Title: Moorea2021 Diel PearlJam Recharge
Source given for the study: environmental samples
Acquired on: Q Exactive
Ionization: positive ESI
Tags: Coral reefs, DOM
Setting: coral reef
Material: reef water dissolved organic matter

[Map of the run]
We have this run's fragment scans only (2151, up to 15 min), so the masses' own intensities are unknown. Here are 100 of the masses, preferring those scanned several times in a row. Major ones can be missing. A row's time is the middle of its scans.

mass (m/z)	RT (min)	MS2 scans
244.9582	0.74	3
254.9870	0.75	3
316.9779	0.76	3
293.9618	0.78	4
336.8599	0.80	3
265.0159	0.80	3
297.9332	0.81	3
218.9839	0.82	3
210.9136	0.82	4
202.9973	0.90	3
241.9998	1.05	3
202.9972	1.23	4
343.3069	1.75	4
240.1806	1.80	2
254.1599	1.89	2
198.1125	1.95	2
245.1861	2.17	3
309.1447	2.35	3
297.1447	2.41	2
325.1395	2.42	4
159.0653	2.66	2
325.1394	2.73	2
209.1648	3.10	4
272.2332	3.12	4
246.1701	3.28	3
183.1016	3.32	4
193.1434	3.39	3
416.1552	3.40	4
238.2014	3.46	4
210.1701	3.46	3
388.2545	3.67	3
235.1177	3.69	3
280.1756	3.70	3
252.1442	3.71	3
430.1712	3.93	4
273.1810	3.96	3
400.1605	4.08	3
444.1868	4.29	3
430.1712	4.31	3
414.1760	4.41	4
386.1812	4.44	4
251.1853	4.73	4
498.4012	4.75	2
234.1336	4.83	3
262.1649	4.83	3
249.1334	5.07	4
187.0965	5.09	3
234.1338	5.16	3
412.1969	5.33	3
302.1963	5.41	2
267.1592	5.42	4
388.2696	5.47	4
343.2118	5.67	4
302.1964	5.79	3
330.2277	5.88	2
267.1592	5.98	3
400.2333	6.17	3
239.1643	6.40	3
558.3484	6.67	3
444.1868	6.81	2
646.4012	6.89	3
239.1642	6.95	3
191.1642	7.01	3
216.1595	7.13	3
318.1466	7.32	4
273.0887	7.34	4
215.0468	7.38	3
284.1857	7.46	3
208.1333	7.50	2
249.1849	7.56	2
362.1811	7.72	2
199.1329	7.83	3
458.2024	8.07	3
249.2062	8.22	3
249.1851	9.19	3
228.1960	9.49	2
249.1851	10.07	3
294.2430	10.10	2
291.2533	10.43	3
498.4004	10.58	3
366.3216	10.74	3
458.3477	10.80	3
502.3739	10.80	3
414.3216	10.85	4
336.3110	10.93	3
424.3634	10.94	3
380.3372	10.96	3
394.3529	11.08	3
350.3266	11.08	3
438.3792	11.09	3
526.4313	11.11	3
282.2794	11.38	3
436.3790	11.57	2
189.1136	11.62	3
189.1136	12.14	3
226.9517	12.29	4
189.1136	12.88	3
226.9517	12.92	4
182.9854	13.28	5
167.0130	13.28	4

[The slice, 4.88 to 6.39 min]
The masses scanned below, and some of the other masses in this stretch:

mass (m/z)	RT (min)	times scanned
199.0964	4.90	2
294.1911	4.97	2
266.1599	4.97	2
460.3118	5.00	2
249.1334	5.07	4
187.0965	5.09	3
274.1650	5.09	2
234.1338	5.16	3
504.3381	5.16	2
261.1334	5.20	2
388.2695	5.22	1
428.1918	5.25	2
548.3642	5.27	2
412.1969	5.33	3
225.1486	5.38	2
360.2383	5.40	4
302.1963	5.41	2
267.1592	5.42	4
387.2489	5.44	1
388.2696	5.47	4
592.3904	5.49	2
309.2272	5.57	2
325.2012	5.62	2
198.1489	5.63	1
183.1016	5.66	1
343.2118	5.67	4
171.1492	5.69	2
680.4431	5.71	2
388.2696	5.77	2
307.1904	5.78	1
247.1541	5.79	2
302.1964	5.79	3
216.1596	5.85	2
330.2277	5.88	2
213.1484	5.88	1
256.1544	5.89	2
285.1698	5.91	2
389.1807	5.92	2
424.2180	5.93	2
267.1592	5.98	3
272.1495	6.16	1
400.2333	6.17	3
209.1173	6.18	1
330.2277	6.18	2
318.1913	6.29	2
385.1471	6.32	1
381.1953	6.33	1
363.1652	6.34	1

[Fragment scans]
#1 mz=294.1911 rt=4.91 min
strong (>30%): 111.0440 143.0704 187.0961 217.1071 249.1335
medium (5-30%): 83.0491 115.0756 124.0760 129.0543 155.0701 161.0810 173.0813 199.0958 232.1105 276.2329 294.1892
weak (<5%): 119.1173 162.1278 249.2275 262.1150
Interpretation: C13H28NO6+; most likely C13H24O6 as [M+NH4]+. No structure assigned. Confidence 0.81.
Peak formulas, by exact mass:
- 294.1892 = C13H28NO6+ (precursor)
- 249.1335 = C11H21O6+ loss of C2H7N
- 217.1071 = C10H17O5+
- 199.0958 = C10H15O4+
- 161.0810 = C7H13O4+
- 155.0701 = C8H11O3+
- 143.0704 = C7H11O3+
- 129.0543 = C6H9O3+
- 115.0756 = C6H11O2+
- 111.0440 = C6H7O2+
- 83.0491 = C5H7O+

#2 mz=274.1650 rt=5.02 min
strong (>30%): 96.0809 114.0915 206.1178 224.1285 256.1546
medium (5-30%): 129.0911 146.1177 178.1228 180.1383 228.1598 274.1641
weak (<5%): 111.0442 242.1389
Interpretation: Tentatively 6-[(6-methoxy-6-oxohexyl)amino]-6-oxohexanoic acid, COC(=O)CCCCCNC(=O)CCCCC(=O)O (C13H23NO5, [M+H]+). Confidence 0.67. Class: Fatty Acyls.
Peak formulas, by exact mass:
- 274.1641 = C13H24NO5+ (precursor)
- 256.1546 = C13H22NO4+ loss of H2O
- 242.1389 = C12H20NO4+ loss of CH4O
- 228.1598 = C12H22NO3+ loss of CH2O2
- 224.1285 = C12H18NO3+
- 206.1178 = C12H16NO2+
- 180.1383 = C11H18NO+ loss of C2H6O4
- 178.1228 = C11H16NO+
- 146.1177 = C7H16NO2+
- 129.0911 = C7H13O2+
- 114.0915 = C6H12NO+
- 96.0809 = C6H10N+
Chance of each structure for C13H23NO5 [M+H]+:
- 0.67 6-[(6-methoxy-6-oxohexyl)amino]-6-oxohexanoic acid, COC(=O)CCCCCNC(=O)CCCCC(=O)O
- 0.33 other

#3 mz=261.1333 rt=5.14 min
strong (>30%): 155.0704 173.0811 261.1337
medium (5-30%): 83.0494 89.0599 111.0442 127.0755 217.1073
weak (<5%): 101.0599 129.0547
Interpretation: Probably not a sample metabolite as such: magnesium adduct ion, MgC12H19N3O2+. Confidence 0.65.

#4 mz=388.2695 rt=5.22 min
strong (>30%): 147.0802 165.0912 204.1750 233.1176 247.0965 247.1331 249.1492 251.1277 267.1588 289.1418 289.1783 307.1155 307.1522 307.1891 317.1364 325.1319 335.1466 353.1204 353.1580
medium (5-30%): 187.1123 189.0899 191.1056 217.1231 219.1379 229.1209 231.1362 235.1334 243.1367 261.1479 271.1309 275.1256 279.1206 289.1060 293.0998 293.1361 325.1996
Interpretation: Tentative composition C20H38NO6+. This scan alone may not settle the call. Some main peaks are unassigned, so the spectrum may be mixed.

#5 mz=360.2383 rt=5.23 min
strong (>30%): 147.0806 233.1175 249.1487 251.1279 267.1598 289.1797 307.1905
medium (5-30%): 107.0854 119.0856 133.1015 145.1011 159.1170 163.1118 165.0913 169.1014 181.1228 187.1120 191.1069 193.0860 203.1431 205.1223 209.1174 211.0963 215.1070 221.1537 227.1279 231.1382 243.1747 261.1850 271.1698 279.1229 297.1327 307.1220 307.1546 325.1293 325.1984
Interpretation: C18H34NO6+; most likely C18H30O6 as [M+NH4]+. No structure assigned. Confidence 0.91.
Peak formulas, by exact mass:
- 307.1905 = C18H27O4+ loss of 2 H2O + NH3
- 289.1797 = C18H25O3+
- 271.1698 = C18H23O2+
- 267.1598 = C15H23O4+
- 261.1850 = C17H25O2+
- 249.1487 = C15H21O3+
- 243.1747 = C17H23O+
- 231.1382 = C15H19O2+
- 227.1279 = C12H19O4+
- 193.0860 = C11H13O3+
- 191.1069 = C12H15O2+
- 187.1120 = C13H15O+
- 181.1228 = C11H17O2+
- 169.1014 = C13H13+
- 165.0913 = C10H13O2+
- 163.1118 = C11H15O+
- 159.1170 = C12H15+
- 147.0806 = C10H11O+
- 145.1011 = C11H13+
- 133.1015 = C10H13+
- 119.0856 = C9H11+
- 107.0854 = C8H11+

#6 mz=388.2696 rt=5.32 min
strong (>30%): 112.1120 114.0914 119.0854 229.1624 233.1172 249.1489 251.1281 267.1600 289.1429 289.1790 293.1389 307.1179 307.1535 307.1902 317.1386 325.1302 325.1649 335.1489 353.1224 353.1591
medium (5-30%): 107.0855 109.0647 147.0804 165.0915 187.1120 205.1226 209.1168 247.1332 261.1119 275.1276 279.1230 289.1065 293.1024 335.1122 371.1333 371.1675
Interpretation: Tentative composition C20H38NO6+. This scan alone may not settle the call.

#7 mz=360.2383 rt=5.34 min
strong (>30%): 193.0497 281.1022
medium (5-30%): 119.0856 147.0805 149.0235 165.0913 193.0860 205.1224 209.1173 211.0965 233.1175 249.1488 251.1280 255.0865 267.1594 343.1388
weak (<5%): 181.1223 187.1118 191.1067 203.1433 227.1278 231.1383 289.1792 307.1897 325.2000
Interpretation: Probably not a sample metabolite as such: calcium adduct ion, CaC13H37N4O3Na+. Confidence 0.61.

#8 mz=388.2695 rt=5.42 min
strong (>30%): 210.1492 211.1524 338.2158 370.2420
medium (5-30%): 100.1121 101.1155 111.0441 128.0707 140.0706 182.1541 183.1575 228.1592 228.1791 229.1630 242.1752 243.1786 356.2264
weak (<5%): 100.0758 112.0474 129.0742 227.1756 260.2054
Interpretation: Tentative composition C20H38NO6+. This scan alone may not settle the call. Some main peaks are unassigned, so the spectrum may be mixed.

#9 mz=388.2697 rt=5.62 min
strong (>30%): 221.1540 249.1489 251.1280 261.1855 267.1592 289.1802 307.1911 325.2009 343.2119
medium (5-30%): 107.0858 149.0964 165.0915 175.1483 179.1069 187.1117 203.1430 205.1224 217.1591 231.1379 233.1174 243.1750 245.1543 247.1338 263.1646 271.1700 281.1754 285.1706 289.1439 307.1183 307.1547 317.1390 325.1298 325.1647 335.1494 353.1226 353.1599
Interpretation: Neutral losses: C2H7N to 343.2119. By mass alone: 165.0915 C10H13O2+, 149.0964 C10H13O+, 107.0858 C8H11+. Candidate ion formulas, none certain: C20H38NO6+, score 0.29. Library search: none.

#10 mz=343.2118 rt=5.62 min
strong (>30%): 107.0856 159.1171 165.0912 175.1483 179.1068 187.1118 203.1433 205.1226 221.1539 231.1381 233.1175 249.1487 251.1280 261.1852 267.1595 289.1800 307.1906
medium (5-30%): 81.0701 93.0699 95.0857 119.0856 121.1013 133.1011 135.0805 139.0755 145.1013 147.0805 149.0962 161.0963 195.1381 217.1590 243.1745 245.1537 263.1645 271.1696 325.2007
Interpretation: Tentative composition C18H31O6+. Confidence 0.81.
Peak formulas, by exact mass:
- 325.2007 = C18H29O5+ loss of H2O
- 307.1906 = C18H27O4+ loss of 2 H2O
- 289.1800 = C18H25O3+ loss of 3 H2O
- 271.1696 = C18H23O2+
- 267.1595 = C15H23O4+ loss of C3H8O2
- 263.1645 = C16H23O3+
- 261.1852 = C17H25O2+
- 249.1487 = C15H21O3+
- 245.1537 = C16H21O2+
- 243.1745 = C17H23O+
- 231.1381 = C15H19O2+
- 221.1539 = C14H21O2+
- 217.1590 = C15H21O+
- 195.1381 = C12H19O2+
- 187.1118 = C13H15O+
- 179.1068 = C11H15O2+
- 175.1483 = C13H19+
- 165.0912 = C10H13O2+
- 161.0963 = C11H13O+
- 159.1171 = C12H15+
- 149.0962 = C10H13O+
- 147.0805 = C10H11O+
- 145.1013 = C11H13+
- 139.0755 = C8H11O2+
- 135.0805 = C9H11O+
- 133.1011 = C10H13+
- 121.1013 = C9H13+
- 119.0856 = C9H11+
- 107.0856 = C8H11+
- 95.0857 = C7H11+
- 93.0699 = C7H9+
- 81.0701 = C6H9+

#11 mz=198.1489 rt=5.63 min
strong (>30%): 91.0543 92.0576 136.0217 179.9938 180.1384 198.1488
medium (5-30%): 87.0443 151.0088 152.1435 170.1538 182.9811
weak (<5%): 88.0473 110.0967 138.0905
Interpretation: The ion is C11H20NO2+.

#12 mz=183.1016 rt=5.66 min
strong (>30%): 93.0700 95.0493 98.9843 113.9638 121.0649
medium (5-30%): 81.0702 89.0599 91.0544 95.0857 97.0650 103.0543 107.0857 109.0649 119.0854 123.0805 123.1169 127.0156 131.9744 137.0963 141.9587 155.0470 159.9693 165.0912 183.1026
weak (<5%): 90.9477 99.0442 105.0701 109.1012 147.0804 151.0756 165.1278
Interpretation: C10H15O3+; most likely C10H14O3 as [M+H]+. No structure assigned. Confidence 0.90.
Peak formulas, by exact mass:
- 183.1026 = C10H15O3+ (precursor)
- 165.0912 = C10H13O2+ loss of H2O
- 151.0756 = C9H11O2+ loss of CH4O
- 147.0804 = C10H11O+ loss of 2 H2O
- 137.0963 = C9H13O+ loss of CH2O2
- 123.0805 = C8H11O+ loss of C2H4O2
- 121.0649 = C8H9O+ loss of C2H6O2
- 119.0854 = C9H11+ loss of CH2O2 + H2O
- 109.1012 = C8H13+ loss of C2H2O3
- 109.0649 = C7H9O+ loss of C3H6O2
- 107.0857 = C8H11+ loss of C2H4O3
- 103.0543 = C8H7+
- 97.0650 = C6H9O+ loss of C4H6O2
- 95.0857 = C7H11+ loss of C3H4O3
- 95.0493 = C6H7O+ loss of C4H8O2
- 93.0700 = C7H9+ loss of C3H6O3
- 91.0544 = C7H7+ loss of C3H8O3
- 89.0599 = C4H9O2+ loss of C6H6O
- 81.0702 = C6H9+
Chance of each structure for C10H14O3 [M+H]+:
- 0.10 2-(2-phenoxyethoxy)ethanol, OCCOCCOc1ccccc1
- 0.90 other

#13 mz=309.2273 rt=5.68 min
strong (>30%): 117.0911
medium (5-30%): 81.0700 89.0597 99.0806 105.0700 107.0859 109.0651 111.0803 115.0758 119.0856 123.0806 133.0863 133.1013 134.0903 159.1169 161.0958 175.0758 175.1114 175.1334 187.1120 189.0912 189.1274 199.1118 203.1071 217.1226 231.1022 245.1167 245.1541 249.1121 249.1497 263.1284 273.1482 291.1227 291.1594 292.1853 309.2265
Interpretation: Tentative composition C15H33O6+. Confidence 0.81.
Peak formulas, by exact mass:
- 309.2265 = C15H33O6+ (precursor)
- 175.1334 = C9H19O3+
- 161.0958 = C11H13O+
- 159.1169 = C12H15+
- 133.1013 = C10H13+
- 133.0863 = C6H13O3+
- 123.0806 = C8H11O+
- 119.0856 = C9H11+
- 117.0911 = C6H13O2+
- 115.0758 = C6H11O2+
- 111.0803 = C7H11O+
- 109.0651 = C7H9O+
- 107.0859 = C8H11+
- 105.0700 = C8H9+
- 99.0806 = C6H11O+
- 89.0597 = C4H9O2+
- 81.0700 = C6H9+
Chance of each structure for C15H32O6 [M+H]+:
- 0.18 PPG (5), CC(O)COC(C)COC(C)COC(C)COC(C)CO
- 0.05 CC(O)COC(C)COCC(C)OCC(C)OCC(C)O
- 0.04 CC(O)COCC(C)OC(C)COCC(C)OC(C)CO
- 0.73 other

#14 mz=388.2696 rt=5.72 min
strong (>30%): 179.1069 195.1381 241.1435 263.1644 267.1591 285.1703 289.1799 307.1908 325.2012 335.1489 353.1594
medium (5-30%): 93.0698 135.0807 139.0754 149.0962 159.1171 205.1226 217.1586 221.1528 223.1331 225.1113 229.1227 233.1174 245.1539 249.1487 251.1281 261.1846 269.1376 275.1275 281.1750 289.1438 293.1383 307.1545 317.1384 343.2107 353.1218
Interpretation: Tentative composition C20H38NO6+. Confidence 0.76.
Peak formulas, by exact mass:
- 325.2012 = C18H29O5+
- 307.1908 = C18H27O4+
- 289.1799 = C18H25O3+
- 285.1703 = C15H25O5+
- 261.1846 = C17H25O2+
- 241.1435 = C13H21O4+
- 205.1226 = C13H17O2+
- 195.1381 = C12H19O2+
- 179.1069 = C11H15O2+
- 159.1171 = C12H15+
- 149.0962 = C10H13O+
- 139.0754 = C8H11O2+
- 135.0807 = C9H11O+
- 93.0698 = C7H9+

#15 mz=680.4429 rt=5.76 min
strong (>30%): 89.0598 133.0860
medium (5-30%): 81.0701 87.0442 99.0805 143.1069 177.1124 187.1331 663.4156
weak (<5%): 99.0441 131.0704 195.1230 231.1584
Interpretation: Tentatively OCCOCCOCCOCCOCCOCCOCCCCOCCOCCOCCOCCOCCOCCOCCO or a related isomer (C30H62O15, [M+NH4]+). Confidence 0.52. Class: Organooxygen compounds.
Peak formulas, by exact mass:
- 663.4156 = C30H63O15+ loss of NH3
- 231.1584 = C12H23O4+
- 195.1230 = C8H19O5+
- 187.1331 = C10H19O3+
- 177.1124 = C8H17O4+
- 143.1069 = C8H15O2+
- 133.0860 = C6H13O3+
- 131.0704 = C6H11O3+
- 99.0805 = C6H11O+
- 89.0598 = C4H9O2+
- 87.0442 = C4H7O2+
- 81.0701 = C6H9+

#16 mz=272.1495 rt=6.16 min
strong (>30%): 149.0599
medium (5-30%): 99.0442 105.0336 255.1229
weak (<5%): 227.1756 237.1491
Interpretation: Tentatively 2-[2-(2-hydroxyethoxy)ethoxy]ethyl benzoate, O=C(OCCOCCOCCO)c1ccccc1 (C13H18O5, [M+NH4]+). Confidence 0.52. Class: Benzene and substituted derivatives.
Peak formulas, by exact mass:
- 255.1229 = C13H19O5+ loss of NH3
- 149.0599 = C9H9O2+
- 105.0336 = C7H5O+
- 99.0442 = C5H7O2+
Chance of each structure for C13H18O5 [M+NH4]+:
- 0.52 2-[2-(2-hydroxyethoxy)ethoxy]ethyl benzoate, O=C(OCCOCCOCCO)c1ccccc1
- 0.48 other

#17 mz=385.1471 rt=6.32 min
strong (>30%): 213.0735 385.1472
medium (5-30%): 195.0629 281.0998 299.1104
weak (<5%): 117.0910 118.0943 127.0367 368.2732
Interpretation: [M+Na]+ of C16H26O9, probably CC(O)CC(=O)OC(C)CC(=O)OC(C)CC(=O)OC(C)CC(=O)O. Confidence 0.78. Class: Carboxylic acids and derivatives.
Peak formulas, by exact mass:
- 385.1472 = C16H26NaO9+ (precursor)
- 299.1104 = C12H20NaO7+ loss of C4H6O2
- 281.0998 = C12H18NaO6+
- 213.0735 = C8H14NaO5+
- 195.0629 = C8H12NaO4+
- 127.0367 = C4H8NaO3+
- 117.0910 = C6H13O2+
Chance of each structure for C16H26O9 [M+Na]+:
- 0.78 CC(O)CC(=O)OC(C)CC(=O)OC(C)CC(=O)OC(C)CC(=O)O
- 0.22 other

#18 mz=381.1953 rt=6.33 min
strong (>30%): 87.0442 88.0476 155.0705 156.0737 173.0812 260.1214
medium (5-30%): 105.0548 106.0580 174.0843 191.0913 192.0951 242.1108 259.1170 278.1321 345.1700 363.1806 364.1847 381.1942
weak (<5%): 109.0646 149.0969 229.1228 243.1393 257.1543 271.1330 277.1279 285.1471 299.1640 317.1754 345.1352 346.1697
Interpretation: Tentatively CC(O)CC(=O)OC(C)CC(=O)OC(C)CC(=O)OC(C)CC(=O)O (C16H26O9, [M+NH4]+). Confidence 0.56. Class: Carboxylic acids and derivatives. The selected precursor is its M+1 isotope peak.

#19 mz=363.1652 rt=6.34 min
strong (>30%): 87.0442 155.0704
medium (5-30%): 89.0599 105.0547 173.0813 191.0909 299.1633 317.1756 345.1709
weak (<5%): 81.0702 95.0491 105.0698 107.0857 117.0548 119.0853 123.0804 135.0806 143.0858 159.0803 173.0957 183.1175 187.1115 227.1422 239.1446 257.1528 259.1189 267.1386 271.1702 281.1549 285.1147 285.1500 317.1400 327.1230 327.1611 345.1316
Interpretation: Elutes with scan 17, and together they fit one molecule, C16H26O9, as [M+Na]+ there and [M+H]+ here. So this ion is probably C16H27O9+.
Peak formulas, by exact mass:
- 191.0909 = C8H15O5+
- 173.0813 = C8H13O4+
- 155.0704 = C8H11O3+
- 123.0804 = C8H11O+
- 105.0547 = C4H9O3+
- 89.0599 = C4H9O2+
- 87.0442 = C4H7O2+
- 81.0702 = C6H9+
Chance of each structure for C16H26O9 [M+H]+:
- 0.50 CC(O)CC(=O)OC(C)CC(=O)OC(C)CC(=O)OC(C)CC(=O)O
- 0.50 other

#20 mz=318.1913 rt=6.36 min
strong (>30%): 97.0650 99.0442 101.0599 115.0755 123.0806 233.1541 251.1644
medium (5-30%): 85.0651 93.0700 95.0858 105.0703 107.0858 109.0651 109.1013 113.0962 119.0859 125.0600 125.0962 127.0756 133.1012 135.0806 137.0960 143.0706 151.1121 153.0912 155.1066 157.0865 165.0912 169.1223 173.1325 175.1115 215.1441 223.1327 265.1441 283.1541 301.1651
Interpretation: Tentative composition C15H28NO6+. Confidence 0.88.
Peak formulas, by exact mass:
- 301.1651 = C15H25O6+ loss of NH3
- 283.1541 = C15H23O5+ loss of H2O + NH3
- 265.1441 = C15H21O4+ loss of 2 H2O + NH3
- 223.1327 = C13H19O3+
- 175.1115 = C12H15O+
- 173.1325 = C13H17+
- 169.1223 = C10H17O2+
- 165.0912 = C10H13O2+
- 157.0865 = C8H13O3+
- 155.1066 = C9H15O2+
- 153.0912 = C9H13O2+
- 151.1121 = C10H15O+
- 143.0706 = C7H11O3+
- 137.0960 = C9H13O+
- 135.0806 = C9H11O+
- 133.1012 = C10H13+
- 127.0756 = C7H11O2+
- 125.0962 = C8H13O+
- 125.0600 = C7H9O2+
- 123.0806 = C8H11O+
- 119.0859 = C9H11+
- 115.0755 = C6H11O2+
- 113.0962 = C7H13O+
- 109.1013 = C8H13+
- 109.0651 = C7H9O+
- 107.0858 = C8H11+
- 105.0703 = C8H9+
- 101.0599 = C5H9O2+
- 99.0442 = C5H7O2+
- 97.0650 = C6H9O+
- 95.0858 = C7H11+
- 93.0700 = C7H9+
- 85.0651 = C5H9O+

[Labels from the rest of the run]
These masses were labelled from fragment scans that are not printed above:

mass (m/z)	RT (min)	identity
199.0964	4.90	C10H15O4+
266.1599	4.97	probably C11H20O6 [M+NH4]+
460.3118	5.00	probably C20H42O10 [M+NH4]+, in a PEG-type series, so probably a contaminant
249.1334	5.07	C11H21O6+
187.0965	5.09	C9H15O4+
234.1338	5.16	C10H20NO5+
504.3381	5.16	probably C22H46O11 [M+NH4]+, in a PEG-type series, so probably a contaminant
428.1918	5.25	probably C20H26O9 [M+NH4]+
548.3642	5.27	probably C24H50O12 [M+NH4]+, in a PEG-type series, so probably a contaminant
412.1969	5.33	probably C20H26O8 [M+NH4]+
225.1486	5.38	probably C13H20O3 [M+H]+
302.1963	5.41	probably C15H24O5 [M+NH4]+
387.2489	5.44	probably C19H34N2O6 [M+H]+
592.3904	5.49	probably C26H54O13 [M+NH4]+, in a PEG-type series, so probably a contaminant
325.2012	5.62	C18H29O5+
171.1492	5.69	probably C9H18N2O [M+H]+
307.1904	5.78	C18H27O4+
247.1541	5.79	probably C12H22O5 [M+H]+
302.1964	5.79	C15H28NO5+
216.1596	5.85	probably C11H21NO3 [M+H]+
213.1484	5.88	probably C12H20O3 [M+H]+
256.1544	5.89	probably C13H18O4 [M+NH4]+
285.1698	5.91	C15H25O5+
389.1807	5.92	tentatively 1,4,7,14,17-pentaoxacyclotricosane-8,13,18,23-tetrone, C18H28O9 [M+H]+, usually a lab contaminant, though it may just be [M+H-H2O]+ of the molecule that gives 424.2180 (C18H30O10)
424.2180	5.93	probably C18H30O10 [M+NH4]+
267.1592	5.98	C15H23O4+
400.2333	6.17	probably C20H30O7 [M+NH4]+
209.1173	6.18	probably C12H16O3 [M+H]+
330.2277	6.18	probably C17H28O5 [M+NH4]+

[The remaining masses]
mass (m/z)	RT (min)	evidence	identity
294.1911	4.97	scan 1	probably C13H24O6 [M+NH4]+
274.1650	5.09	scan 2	tentatively 6-[(6-methoxy-6-oxohexyl)amino]-6-oxohexanoic acid, C13H23NO5 [M+H]+, usually a lab contaminant
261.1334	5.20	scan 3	probably a magnesium adduct ion
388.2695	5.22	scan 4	tentatively C20H38NO6+ (the spectrum may be mixed)
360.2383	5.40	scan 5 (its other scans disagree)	probably C18H30O6 [M+NH4]+
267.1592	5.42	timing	probably [M+H-H2O]+ of the molecule that gives 302.1963 (C15H24O5)
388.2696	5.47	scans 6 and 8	tentatively C20H38NO6+
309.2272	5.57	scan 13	tentatively C15H33O6+
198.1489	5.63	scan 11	probably C11H20NO2+
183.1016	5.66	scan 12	probably C10H14O3 [M+H]+
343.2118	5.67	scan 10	tentatively C18H31O6+
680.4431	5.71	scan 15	tentatively OCCOCCOCCOCCOCCOCCOCCCCOCCOCCOCCOCCOCCOCCOCCO or an isomer, C30H62O15 [M+NH4]+, usually a lab contaminant
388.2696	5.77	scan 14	tentatively C20H38NO6+
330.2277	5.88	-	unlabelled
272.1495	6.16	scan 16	tentatively 2-[2-(2-hydroxyethoxy)ethoxy]ethyl benzoate, C13H18O5 [M+NH4]+, usually a lab contaminant
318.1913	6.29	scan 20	tentatively C15H28NO6+
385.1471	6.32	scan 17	likely CC(O)CC(=O)OC(C)CC(=O)OC(C)CC(=O)OC(C)CC(=O)O, C16H26O9 [M+Na]+
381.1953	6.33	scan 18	perhaps an isotope peak of C16H30NO9+
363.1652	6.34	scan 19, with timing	probably [M+H]+ of the molecule that gives 385.1471 (C16H26O9)

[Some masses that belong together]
- At 5.41 min, 2 masses probably come from one molecule, C15H24O5: 302.1963 [M+NH4]+ and 267.1592 [M+H-H2O]+.
- At 6.32 min, 2 masses probably come from one molecule, likely CC(O)CC(=O)OC(C)CC(=O)OC(C)CC(=O)OC(C)CC(=O)O (C16H26O9): 385.1471 [M+Na]+ and 363.1652 [M+H]+.